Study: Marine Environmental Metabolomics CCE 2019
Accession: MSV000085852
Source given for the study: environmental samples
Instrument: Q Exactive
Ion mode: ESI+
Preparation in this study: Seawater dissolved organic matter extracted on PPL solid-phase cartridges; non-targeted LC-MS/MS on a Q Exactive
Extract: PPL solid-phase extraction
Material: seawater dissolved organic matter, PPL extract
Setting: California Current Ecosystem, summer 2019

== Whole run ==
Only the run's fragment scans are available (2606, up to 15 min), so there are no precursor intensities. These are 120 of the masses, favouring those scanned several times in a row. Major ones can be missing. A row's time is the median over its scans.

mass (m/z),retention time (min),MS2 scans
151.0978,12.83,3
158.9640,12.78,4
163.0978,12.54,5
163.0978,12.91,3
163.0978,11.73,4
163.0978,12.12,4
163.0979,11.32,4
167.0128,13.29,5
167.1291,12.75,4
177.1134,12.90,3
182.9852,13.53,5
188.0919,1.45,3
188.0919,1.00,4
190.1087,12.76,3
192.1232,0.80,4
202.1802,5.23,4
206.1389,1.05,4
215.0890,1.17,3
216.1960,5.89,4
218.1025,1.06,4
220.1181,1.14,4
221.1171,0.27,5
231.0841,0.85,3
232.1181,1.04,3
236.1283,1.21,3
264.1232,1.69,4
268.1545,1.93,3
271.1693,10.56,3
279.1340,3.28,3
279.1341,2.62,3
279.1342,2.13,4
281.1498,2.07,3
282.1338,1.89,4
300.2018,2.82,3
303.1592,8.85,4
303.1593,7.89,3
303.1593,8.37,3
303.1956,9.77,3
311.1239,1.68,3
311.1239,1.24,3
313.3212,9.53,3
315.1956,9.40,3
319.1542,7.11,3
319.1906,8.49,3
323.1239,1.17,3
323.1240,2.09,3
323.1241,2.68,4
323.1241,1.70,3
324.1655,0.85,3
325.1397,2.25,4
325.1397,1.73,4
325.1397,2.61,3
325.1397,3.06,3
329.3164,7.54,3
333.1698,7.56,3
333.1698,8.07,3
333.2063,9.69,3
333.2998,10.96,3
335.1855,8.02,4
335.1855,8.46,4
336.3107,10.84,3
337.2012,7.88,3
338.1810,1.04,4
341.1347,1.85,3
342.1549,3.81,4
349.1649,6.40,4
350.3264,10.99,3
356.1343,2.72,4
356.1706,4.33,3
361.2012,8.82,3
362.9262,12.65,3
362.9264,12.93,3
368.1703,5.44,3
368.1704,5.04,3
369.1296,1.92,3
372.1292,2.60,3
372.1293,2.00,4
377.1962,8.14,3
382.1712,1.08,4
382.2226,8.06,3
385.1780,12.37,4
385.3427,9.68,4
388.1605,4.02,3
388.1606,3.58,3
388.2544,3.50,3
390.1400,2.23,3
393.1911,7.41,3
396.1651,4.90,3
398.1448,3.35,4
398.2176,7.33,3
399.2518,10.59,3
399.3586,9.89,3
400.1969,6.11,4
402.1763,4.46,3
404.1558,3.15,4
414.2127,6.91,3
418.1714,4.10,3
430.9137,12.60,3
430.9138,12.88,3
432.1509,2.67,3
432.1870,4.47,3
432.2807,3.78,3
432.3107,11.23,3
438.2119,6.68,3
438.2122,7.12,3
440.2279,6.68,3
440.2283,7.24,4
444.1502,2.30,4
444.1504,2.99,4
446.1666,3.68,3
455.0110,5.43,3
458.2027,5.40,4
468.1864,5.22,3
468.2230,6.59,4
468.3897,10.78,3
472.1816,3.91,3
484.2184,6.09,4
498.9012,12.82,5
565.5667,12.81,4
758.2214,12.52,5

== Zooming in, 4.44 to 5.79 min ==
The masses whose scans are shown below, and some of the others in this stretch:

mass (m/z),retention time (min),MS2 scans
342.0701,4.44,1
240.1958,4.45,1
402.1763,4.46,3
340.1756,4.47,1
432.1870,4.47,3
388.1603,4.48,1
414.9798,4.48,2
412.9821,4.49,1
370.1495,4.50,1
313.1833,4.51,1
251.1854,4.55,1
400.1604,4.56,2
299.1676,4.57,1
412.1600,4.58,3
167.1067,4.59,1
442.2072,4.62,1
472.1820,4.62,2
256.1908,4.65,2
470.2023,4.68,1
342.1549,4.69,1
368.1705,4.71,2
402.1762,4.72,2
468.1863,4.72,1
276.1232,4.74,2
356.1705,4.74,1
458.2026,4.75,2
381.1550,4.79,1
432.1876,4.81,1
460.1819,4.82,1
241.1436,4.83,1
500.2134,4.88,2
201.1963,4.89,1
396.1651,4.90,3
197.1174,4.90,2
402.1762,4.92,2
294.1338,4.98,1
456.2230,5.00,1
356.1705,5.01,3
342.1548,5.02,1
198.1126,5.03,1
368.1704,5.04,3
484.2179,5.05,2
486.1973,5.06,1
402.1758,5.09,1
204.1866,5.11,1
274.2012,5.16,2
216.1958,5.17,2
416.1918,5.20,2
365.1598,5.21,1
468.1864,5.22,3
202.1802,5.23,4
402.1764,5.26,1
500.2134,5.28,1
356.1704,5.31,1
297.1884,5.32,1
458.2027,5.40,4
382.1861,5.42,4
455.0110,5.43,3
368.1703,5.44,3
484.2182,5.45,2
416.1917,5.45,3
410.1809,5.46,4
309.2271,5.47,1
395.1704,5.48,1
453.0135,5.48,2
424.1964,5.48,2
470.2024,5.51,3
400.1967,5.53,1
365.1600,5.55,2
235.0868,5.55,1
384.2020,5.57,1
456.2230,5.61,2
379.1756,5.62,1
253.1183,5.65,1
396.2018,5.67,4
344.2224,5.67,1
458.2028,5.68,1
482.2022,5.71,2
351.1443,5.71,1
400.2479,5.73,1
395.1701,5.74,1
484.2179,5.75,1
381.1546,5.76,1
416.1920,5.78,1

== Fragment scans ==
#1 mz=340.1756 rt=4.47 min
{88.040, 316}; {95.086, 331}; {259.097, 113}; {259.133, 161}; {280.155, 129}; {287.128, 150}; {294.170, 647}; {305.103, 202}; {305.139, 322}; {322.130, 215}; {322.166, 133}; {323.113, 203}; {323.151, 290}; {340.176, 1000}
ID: The ion is C17H26NO6+.
Assigned peaks:
340.176: C17H26NO6+ precursor
323.151: C17H23O6+ (NH3 lost)
322.166: C17H24NO5+ (H2O lost)
305.139: C17H21O5+ (H2O + NH3 lost)
287.128: C17H19O4+ (2 H2O + NH3 lost)
280.155: C15H22NO4+ (C2H4O2 lost)
259.133: C16H19O3+
259.097: C15H15O4+
95.086: C7H11+
88.040: C3H6NO2+

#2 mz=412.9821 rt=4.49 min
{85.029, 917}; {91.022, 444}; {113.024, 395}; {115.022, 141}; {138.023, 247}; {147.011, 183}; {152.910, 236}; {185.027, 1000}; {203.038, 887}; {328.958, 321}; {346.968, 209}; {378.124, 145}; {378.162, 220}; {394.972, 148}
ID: Likely metal adduct ion.

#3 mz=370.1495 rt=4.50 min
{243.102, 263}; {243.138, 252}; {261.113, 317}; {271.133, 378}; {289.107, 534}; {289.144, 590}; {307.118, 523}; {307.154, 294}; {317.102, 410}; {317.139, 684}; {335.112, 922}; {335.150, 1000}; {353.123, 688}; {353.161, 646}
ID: C17H24NO8+; most likely C17H20O8 as [M+NH4]+. No structure assigned.
Assigned peaks:
335.112: C17H19O7+ (H2O + NH3 lost)
317.102: C17H17O6+ (2 H2O + NH3 lost)
307.118: C16H19O6+ (CH5NO2 lost)
289.107: C16H17O5+
261.113: C15H17O4+ (C2H7NO4 lost)
243.138: C16H19O2+ (CH5NO6 lost)
243.102: C15H15O3+

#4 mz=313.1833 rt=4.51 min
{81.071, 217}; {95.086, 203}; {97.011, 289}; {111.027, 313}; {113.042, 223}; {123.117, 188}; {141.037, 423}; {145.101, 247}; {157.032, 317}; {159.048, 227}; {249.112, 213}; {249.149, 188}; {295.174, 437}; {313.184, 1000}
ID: Best ion formula, uncertain: C17H29O3S+. This scan alone may not settle the call.
Assigned peaks:
313.184: C17H29O3S+ precursor
295.174: C17H27O2S+ (H2O lost)
249.149: C15H21O3+
159.048: C7H11O2S+ (C10H18O lost)
157.032: C7H9O2S+ (C10H20O lost)
141.037: C7H9OS+ (C10H20O2 lost)
123.117: C9H15+ (C8H14O3S lost)
113.042: C6H9S+
111.027: C6H7S+
97.011: C5H5S+
95.086: C7H11+
81.071: C6H9+

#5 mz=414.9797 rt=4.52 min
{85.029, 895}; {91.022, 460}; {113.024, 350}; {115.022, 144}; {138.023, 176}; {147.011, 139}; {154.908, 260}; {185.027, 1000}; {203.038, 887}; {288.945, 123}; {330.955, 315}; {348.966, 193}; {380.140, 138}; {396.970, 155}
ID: Neutral losses: H2O to 396.970. Low-mass fragments fit 113.024 C5H5O3+, 85.029 C4H5O2+.

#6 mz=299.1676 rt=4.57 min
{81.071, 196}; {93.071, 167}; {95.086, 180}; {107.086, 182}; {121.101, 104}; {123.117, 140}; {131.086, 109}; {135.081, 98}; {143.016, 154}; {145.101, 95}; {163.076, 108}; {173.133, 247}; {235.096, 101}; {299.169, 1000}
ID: Best ion formula, uncertain: C16H27O3S+. This scan alone may not settle the call.
Assigned peaks:
299.169: C16H27O3S+ precursor
173.133: C13H17+
163.076: C10H11O2+
143.016: C6H7O2S+ (C10H20O lost)
135.081: C9H11O+ (C7H16O2S lost)
131.086: C10H11+
123.117: C9H15+ (C7H12O3S lost)
121.101: C9H13+ (C7H14O3S lost)
107.086: C8H11+ (C8H16O3S lost)
95.086: C7H11+
93.071: C7H9+
81.071: C6H9+

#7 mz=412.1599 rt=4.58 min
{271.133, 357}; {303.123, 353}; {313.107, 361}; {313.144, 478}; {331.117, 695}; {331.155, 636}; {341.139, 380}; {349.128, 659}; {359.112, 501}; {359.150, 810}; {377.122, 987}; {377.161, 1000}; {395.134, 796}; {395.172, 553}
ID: C19H26NO9+; most likely C19H22O9 as [M+NH4]+. No structure assigned.
Assigned peaks:
395.134: C19H23O9+ (NH3 lost)
349.128: C18H21O7+ (CH5NO2 lost)
331.117: C18H19O6+
313.107: C18H17O5+
303.123: C17H19O5+ (C2H7NO4 lost)
271.133: C17H19O3+ (C2H7NO6 lost)

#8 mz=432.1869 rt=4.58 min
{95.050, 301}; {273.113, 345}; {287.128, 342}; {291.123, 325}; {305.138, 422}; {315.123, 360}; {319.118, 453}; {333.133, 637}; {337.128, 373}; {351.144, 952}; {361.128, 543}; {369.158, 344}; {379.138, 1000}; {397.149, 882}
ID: C19H30NO10+; most likely C19H26O10 as [M+NH4]+. No structure assigned.
Assigned peaks:
351.144: C18H23O7+
337.128: C17H21O7+
333.133: C18H21O6+
319.118: C17H19O6+
315.123: C18H19O5+
305.138: C17H21O5+
291.123: C16H19O5+
287.128: C17H19O4+
273.113: C16H17O4+
95.050: C6H7O+

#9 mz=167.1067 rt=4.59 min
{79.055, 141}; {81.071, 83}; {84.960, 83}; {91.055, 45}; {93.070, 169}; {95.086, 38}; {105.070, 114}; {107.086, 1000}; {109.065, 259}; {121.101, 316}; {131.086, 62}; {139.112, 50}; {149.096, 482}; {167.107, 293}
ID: The ion is C10H15O2+.
Assigned peaks:
167.107: C10H15O2+ precursor
149.096: C10H13O+ (H2O lost)
139.112: C9H15O+ (CO lost)
131.086: C10H11+ (2 H2O lost)
121.101: C9H13+ (CH2O2 lost)
109.065: C7H9O+ (C3H6O lost)
107.086: C8H11+ (C2H4O2 lost)
105.070: C8H9+ (C2H6O2 lost)
93.070: C7H9+ (C3H6O2 lost)
91.055: C7H7+ (C3H8O2 lost)
81.071: C6H9+ (C4H6O2 lost)
79.055: C6H7+ (C4H8O2 lost)

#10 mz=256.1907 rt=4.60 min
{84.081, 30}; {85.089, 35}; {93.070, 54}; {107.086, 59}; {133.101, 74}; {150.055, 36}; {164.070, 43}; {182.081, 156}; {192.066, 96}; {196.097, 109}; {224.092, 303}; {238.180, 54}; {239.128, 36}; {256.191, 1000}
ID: The ion is C14H26NO3+. This scan alone may not settle the call.

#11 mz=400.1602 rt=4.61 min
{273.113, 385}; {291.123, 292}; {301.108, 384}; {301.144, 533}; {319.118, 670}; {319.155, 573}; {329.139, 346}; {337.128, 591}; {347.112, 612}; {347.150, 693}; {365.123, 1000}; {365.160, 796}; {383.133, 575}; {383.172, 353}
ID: C18H26NO9+; most likely C18H22O9 as [M+NH4]+. No structure assigned.
Assigned peaks:
337.128: C17H21O7+ (CH5NO2 lost)
319.118: C17H19O6+
301.108: C17H17O5+
291.123: C16H19O5+ (C2H7NO4 lost)
273.113: C16H17O4+

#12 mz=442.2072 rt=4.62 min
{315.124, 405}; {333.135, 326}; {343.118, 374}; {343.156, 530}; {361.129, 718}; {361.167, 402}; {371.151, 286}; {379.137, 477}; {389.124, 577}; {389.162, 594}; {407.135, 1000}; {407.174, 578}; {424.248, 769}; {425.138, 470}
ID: C21H32NO9+; most likely C21H28O9 as [M+NH4]+. No structure assigned.
Assigned peaks:
389.162: C21H25O7+ (2 H2O + NH3 lost)
371.151: C21H23O6+
361.167: C20H25O6+
361.129: C19H21O7+
343.156: C20H23O5+
343.118: C19H19O6+
333.135: C18H21O6+
315.124: C18H19O5+

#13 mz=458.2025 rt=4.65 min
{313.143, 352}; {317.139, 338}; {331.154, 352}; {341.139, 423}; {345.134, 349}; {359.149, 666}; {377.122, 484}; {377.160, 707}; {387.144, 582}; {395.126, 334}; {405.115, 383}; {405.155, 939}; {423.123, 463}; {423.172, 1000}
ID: C21H32NO10+; most likely C21H28O10 as [M+NH4]+. No structure assigned.

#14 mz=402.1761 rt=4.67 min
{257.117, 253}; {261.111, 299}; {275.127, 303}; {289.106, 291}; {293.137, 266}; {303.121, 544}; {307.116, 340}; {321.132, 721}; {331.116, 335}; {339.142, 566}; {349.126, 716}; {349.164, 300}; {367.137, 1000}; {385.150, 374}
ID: The ion is C18H28NO9+. This scan alone may not settle the call.

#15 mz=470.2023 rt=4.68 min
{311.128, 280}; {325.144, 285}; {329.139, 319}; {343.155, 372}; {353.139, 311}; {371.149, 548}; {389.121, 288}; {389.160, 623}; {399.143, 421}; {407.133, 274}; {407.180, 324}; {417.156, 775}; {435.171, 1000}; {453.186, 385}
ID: The ion is C22H32NO10+.
Assigned peaks:
417.156: C22H25O8+ (2 H2O + NH3 lost)
407.180: C17H29NO10+•
389.160: C21H25O7+
371.149: C21H23O6+
353.139: C21H21O5+
343.155: C20H23O5+
329.139: C19H21O5+
325.144: C20H21O4+
311.128: C19H19O4+

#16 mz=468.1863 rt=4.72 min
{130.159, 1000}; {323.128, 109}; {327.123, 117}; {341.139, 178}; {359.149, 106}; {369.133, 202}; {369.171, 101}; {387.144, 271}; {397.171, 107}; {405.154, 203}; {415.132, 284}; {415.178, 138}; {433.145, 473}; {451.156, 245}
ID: Best ion formula, uncertain: C22H30NO10+.
Assigned peaks:
405.154: C21H25O8+ (CH5NO2 lost)
387.144: C21H23O7+
369.133: C21H21O6+
359.149: C20H23O6+ (C2H7NO4 lost)
341.139: C20H21O5+
327.123: C19H19O5+
323.128: C20H19O4+

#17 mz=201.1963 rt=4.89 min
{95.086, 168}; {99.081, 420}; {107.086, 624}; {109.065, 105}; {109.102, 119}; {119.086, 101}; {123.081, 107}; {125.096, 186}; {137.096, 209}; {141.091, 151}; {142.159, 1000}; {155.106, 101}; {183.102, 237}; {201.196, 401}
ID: C11H25N2O+; most likely C11H24N2O as [M+H]+. No structure assigned.
Assigned peaks:
201.196: C11H25N2O+ precursor
142.159: C9H20N+ (C2H5NO lost)
109.102: C8H13+
109.065: C7H9O+
107.086: C8H11+
99.081: C6H11O+ (C5H14N2 lost)
95.086: C7H11+

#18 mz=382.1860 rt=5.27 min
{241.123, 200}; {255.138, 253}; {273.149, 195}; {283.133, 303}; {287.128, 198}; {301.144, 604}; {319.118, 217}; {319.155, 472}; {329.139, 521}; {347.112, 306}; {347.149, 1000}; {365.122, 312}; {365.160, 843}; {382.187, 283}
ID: C19H28NO7+; most likely C19H24O7 as [M+NH4]+. No structure assigned.
Assigned peaks:
382.187: C19H28NO7+ precursor
365.160: C19H25O7+ (NH3 lost)
347.149: C19H23O6+ (H2O + NH3 lost)
329.139: C19H21O5+ (2 H2O + NH3 lost)
319.155: C18H23O5+ (CH5NO2 lost)
319.118: C17H19O6+
301.144: C18H21O4+
287.128: C17H19O4+
283.133: C18H19O3+
273.149: C17H21O3+ (C2H7NO4 lost)
255.138: C17H19O2+
241.123: C16H17O2+

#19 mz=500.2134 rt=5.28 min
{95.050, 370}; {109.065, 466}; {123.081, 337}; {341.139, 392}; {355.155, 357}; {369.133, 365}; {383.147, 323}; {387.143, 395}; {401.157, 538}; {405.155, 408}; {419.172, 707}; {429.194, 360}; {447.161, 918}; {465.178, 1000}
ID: C23H34NO11+; most likely C23H30O11 as [M+NH4]+. No structure assigned.
Assigned peaks:
465.178: C23H29O10+ (H2O + NH3 lost)
419.172: C22H27O8+
405.155: C21H25O8+
355.155: C21H23O5+
341.139: C20H21O5+
123.081: C8H11O+
109.065: C7H9O+
95.050: C6H7O+

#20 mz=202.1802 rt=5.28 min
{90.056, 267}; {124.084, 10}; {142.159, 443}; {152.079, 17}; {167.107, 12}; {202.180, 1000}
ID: C11H24NO2+; most likely C11H23NO2 as [M+H]+. No structure assigned.
Assigned peaks:
202.180: C11H24NO2+ precursor
142.159: C9H20N+ (C2H4O2 lost)
90.056: C3H8NO2+ (C8H16 lost)

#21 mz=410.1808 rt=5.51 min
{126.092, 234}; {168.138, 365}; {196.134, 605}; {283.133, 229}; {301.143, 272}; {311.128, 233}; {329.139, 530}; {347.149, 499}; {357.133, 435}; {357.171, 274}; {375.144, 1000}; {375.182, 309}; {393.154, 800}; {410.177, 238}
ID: The ion is C20H28NO8+.
Assigned peaks:
393.154: C20H25O8+ (NH3 lost)
347.149: C19H23O6+ (CH5NO2 lost)
329.139: C19H21O5+
311.128: C19H19O4+
301.143: C18H21O4+ (C2H7NO4 lost)
283.133: C18H19O3+
196.134: C11H18NO2+
168.138: C10H18NO+

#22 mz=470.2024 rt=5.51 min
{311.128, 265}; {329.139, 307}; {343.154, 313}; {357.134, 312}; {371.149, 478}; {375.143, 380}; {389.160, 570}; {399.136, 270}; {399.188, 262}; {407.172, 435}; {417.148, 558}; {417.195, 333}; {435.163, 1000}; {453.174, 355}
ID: C22H32NO10+; most likely C22H28O10 as [M+NH4]+. No structure assigned.
Assigned peaks:
407.172: C21H27O8+ (CH5NO2 lost)
389.160: C21H25O7+
371.149: C21H23O6+
357.134: C20H21O6+
343.154: C20H23O5+
329.139: C19H21O5+
311.128: C19H19O4+

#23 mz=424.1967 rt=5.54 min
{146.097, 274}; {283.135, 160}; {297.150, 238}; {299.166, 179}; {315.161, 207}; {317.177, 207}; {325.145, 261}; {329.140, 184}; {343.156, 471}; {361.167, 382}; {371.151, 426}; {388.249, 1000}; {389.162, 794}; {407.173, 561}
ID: Best ion formula, uncertain: C21H30NO8+.
Assigned peaks:
389.162: C21H25O7+ (H2O + NH3 lost)
371.151: C21H23O6+ (2 H2O + NH3 lost)
329.140: C19H21O5+
325.145: C20H21O4+
317.177: C19H25O4+ (C2H5NO4 lost)
299.166: C19H23O3+ (C2H7NO5 lost)
297.150: C19H21O3+
283.135: C18H19O3+

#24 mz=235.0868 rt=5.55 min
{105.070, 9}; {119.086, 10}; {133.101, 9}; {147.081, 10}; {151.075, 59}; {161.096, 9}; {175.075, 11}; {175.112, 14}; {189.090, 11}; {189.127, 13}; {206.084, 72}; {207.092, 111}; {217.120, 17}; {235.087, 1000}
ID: C15H11N2O+; most likely C15H10N2O as [M+H]+. No structure assigned. This scan alone may not settle the call.
Assigned peaks:
235.087: C15H11N2O+ precursor
207.092: C14H11N2+ (CO lost)
206.084: C14H10N2+•

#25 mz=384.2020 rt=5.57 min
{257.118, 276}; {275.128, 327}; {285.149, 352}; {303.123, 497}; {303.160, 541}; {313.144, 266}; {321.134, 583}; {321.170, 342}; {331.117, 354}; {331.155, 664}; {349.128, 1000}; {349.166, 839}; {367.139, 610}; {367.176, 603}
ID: C19H30NO7+; most likely C19H26O7 as [M+NH4]+. No structure assigned.
Assigned peaks:
367.176: C19H27O7+ (NH3 lost)
349.166: C19H25O6+ (H2O + NH3 lost)
331.155: C19H23O5+ (2 H2O + NH3 lost)
321.170: C18H25O5+ (CH5NO2 lost)
321.134: C17H21O6+
313.144: C19H21O4+
303.160: C18H23O4+
303.123: C17H19O5+
285.149: C18H21O3+
275.128: C16H19O4+
257.118: C16H17O3+

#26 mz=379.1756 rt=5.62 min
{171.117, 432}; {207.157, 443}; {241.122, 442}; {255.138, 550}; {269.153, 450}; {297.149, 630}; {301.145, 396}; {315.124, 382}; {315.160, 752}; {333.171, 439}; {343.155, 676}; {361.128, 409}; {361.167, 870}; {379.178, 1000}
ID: C20H27O7+; most likely C20H26O7 as [M+H]+. No structure assigned.
Assigned peaks:
379.178: C20H27O7+ precursor
343.155: C20H23O5+ (2 H2O lost)
333.171: C19H25O5+ (CH2O2 lost)
315.160: C19H23O4+ (CH2O2 + H2O lost)
315.124: C18H19O5+
301.145: C18H21O4+ (C2H6O3 lost)
297.149: C19H21O3+
255.138: C17H19O2+ (C3H8O5 lost)
241.122: C16H17O2+ (C4H10O5 lost)
171.117: C13H15+

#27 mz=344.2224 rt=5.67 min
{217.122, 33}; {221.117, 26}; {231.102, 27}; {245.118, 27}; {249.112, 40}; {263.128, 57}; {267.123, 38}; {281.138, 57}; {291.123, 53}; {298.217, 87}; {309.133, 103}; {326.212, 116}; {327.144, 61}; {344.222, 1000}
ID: C21H30NO3+; most likely C21H29NO3 as [M+H]+. No structure assigned.

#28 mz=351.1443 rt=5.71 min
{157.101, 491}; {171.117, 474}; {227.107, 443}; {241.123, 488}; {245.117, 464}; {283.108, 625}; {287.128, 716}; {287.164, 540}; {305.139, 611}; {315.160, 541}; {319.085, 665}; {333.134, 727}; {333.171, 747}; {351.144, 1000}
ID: C18H23O7+; most likely C18H22O7 as [M+H]+. No structure assigned.
Assigned peaks:
351.144: C18H23O7+ precursor
333.134: C18H21O6+ (H2O lost)
305.139: C17H21O5+ (CH2O2 lost)
287.128: C17H19O4+ (CH2O2 + H2O lost)
241.123: C16H17O2+ (C2H6O5 lost)
227.107: C15H15O2+ (C3H8O5 lost)
171.117: C13H15+ (C5H8O7 lost)

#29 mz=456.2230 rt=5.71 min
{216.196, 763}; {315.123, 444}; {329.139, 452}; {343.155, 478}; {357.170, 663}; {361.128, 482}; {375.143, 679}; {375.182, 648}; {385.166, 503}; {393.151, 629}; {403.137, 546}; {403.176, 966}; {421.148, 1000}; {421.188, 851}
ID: The ion is C22H34NO9+.
Assigned peaks:
421.188: C22H29O8+ (H2O + NH3 lost)
403.176: C22H27O7+ (2 H2O + NH3 lost)
385.166: C22H25O6+
375.182: C21H27O6+
361.128: C19H21O7+
357.170: C21H25O5+
343.155: C20H23O5+
329.139: C19H21O5+
216.196: C12H26NO2+

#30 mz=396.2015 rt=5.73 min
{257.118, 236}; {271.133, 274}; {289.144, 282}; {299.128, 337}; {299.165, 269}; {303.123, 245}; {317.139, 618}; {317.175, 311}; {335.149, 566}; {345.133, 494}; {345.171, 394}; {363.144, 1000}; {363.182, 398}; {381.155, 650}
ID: C20H30NO7+; most likely C20H26O7 as [M+NH4]+. No structure assigned.
Assigned peaks:
335.149: C18H23O6+ (C2H7NO lost)
317.175: C19H25O4+ (CH5NO3 lost)
317.139: C18H21O5+
303.123: C17H19O5+
299.165: C19H23O3+
299.128: C18H19O4+
289.144: C17H21O4+ (C3H9NO3 lost)
271.133: C17H19O3+

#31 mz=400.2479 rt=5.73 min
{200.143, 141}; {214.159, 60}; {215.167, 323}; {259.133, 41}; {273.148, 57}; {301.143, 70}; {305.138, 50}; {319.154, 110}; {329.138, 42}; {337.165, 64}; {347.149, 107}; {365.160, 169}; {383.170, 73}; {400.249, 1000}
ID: Best ion formula, uncertain: C24H34NO4+.
Assigned peaks:
400.249: C24H34NO4+ precursor
301.143: C18H21O4+ (C6H13N lost)
273.148: C17H21O3+ (C7H13NO lost)
259.133: C16H19O3+ (C8H15NO lost)
215.167: C15H21N+•
214.159: C15H20N+ (C9H14O4 lost)
200.143: C14H18N+

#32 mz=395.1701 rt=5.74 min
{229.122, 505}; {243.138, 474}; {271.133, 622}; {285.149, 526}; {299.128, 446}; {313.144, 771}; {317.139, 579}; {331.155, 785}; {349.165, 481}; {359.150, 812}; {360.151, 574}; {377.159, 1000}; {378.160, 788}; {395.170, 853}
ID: C20H27O8+; most likely C20H26O8 as [M+H]+. No structure assigned.
Assigned peaks:
395.170: C20H27O8+ precursor
359.150: C20H23O6+ (2 H2O lost)
349.165: C19H25O6+ (CH2O2 lost)
331.155: C19H23O5+ (CH2O2 + H2O lost)
317.139: C18H21O5+ (C2H6O3 lost)
313.144: C19H21O4+
299.128: C18H19O4+
285.149: C18H21O3+ (C2H6O5 lost)
271.133: C17H19O3+ (C3H8O5 lost)
243.138: C16H19O2+ (C4H8O6 lost)
229.122: C15H17O2+ (C5H10O6 lost)

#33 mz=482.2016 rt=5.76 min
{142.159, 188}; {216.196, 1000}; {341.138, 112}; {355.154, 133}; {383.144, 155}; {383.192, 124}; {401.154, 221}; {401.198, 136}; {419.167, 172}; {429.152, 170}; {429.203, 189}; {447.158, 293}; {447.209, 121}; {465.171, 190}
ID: The ion is C23H32NO10+. This scan alone may not settle the call.

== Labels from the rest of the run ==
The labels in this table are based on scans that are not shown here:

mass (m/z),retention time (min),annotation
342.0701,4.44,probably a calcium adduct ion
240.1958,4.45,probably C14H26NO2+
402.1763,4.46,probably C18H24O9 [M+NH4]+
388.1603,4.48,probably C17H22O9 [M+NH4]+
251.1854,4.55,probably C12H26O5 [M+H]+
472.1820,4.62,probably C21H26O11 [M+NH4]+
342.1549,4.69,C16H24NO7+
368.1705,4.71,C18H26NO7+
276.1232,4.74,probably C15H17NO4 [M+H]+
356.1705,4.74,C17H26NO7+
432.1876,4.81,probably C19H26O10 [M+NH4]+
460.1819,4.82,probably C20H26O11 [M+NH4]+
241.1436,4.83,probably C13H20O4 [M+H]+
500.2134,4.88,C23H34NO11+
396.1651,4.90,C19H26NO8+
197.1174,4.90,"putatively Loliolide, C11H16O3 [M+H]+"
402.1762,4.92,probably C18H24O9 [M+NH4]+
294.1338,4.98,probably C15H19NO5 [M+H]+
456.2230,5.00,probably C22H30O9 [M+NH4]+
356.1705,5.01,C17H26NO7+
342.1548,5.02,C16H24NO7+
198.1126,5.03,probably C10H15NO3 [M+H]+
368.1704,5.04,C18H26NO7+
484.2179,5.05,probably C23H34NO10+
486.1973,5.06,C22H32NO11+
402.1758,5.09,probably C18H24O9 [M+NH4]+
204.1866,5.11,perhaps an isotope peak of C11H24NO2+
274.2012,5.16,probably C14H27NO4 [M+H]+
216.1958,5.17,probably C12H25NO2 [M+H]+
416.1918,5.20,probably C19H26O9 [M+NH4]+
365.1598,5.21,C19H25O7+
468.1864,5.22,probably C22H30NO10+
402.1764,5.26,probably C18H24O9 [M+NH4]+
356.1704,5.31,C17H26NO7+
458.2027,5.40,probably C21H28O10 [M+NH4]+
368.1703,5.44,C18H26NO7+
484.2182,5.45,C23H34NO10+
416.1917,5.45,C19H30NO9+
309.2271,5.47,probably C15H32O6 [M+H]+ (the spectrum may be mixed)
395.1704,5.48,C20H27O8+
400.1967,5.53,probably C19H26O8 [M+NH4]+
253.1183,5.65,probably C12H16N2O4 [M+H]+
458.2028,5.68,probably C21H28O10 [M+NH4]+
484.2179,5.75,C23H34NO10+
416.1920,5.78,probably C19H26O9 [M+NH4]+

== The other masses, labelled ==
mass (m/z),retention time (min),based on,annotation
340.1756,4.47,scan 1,C17H26NO6+
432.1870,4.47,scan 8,probably C19H26O10 [M+NH4]+
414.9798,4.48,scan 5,unknown
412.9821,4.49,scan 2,probably a metal adduct ion
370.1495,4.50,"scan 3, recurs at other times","probably C17H20O8 [M+NH4]+ (perhaps background, or a peak's tail)"
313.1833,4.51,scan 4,tentatively C17H29O3S+
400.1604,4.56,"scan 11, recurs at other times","probably C18H22O9 [M+NH4]+ (perhaps background, or a peak's tail)"
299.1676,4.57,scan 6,tentatively C16H27O3S+
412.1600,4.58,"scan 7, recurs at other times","probably C19H22O9 [M+NH4]+ (perhaps background, or a peak's tail)"
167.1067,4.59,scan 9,C10H15O2+
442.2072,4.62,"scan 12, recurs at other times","probably C21H28O9 [M+NH4]+ (perhaps background, or a peak's tail)"
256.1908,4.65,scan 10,probably C14H26NO3+
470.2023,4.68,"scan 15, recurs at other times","C22H32NO10+ (perhaps background, or a peak's tail)"
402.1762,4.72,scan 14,probably C18H28NO9+
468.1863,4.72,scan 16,tentatively C22H30NO10+
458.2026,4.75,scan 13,probably C21H28O10 [M+NH4]+
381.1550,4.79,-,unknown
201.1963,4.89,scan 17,probably C11H24N2O [M+H]+
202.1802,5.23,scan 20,probably C11H23NO2 [M+H]+
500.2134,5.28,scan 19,probably C23H30O11 [M+NH4]+
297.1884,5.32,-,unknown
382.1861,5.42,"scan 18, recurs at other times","probably C19H24O7 [M+NH4]+ (perhaps background, or a peak's tail)"
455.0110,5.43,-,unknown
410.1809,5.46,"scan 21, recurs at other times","C20H28NO8+ (perhaps background, or a peak's tail)"
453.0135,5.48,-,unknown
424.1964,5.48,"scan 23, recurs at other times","tentatively C21H30NO8+ (perhaps background, or a peak's tail)"
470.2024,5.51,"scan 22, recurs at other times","probably C22H28O10 [M+NH4]+ (perhaps background, or a peak's tail)"
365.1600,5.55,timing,probably [M+H-H2O]+ of the molecule that gives 400.1967 (C19H26O8)
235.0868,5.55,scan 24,probably C15H10N2O [M+H]+
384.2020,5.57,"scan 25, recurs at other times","probably C19H26O7 [M+NH4]+ (perhaps background, or a peak's tail)"
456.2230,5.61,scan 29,C22H34NO9+
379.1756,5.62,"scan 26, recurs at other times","probably C20H26O7 [M+H]+ (perhaps background, or a peak's tail)"
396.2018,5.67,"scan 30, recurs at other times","probably C20H26O7 [M+NH4]+ (perhaps background, or a peak's tail)"
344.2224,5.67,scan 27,probably C21H29NO3 [M+H]+
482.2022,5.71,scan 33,probably C23H32NO10+
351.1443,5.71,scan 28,probably C18H22O7 [M+H]+
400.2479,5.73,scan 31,tentatively C24H34NO4+
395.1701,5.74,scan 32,probably C20H26O8 [M+H]+
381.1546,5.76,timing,probably [M+H-H2O]+ of the molecule that gives 416.1920 (C19H26O9)

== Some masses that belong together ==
- At 5.53 min, 2 masses probably come from one molecule, C19H26O8: 400.1967 [M+NH4]+ and 365.1600 [M+H-H2O]+.
- At 5.78 min, 2 masses probably come from one molecule, C19H26O9: 416.1920 [M+NH4]+ and 381.1546 [M+H-H2O]+.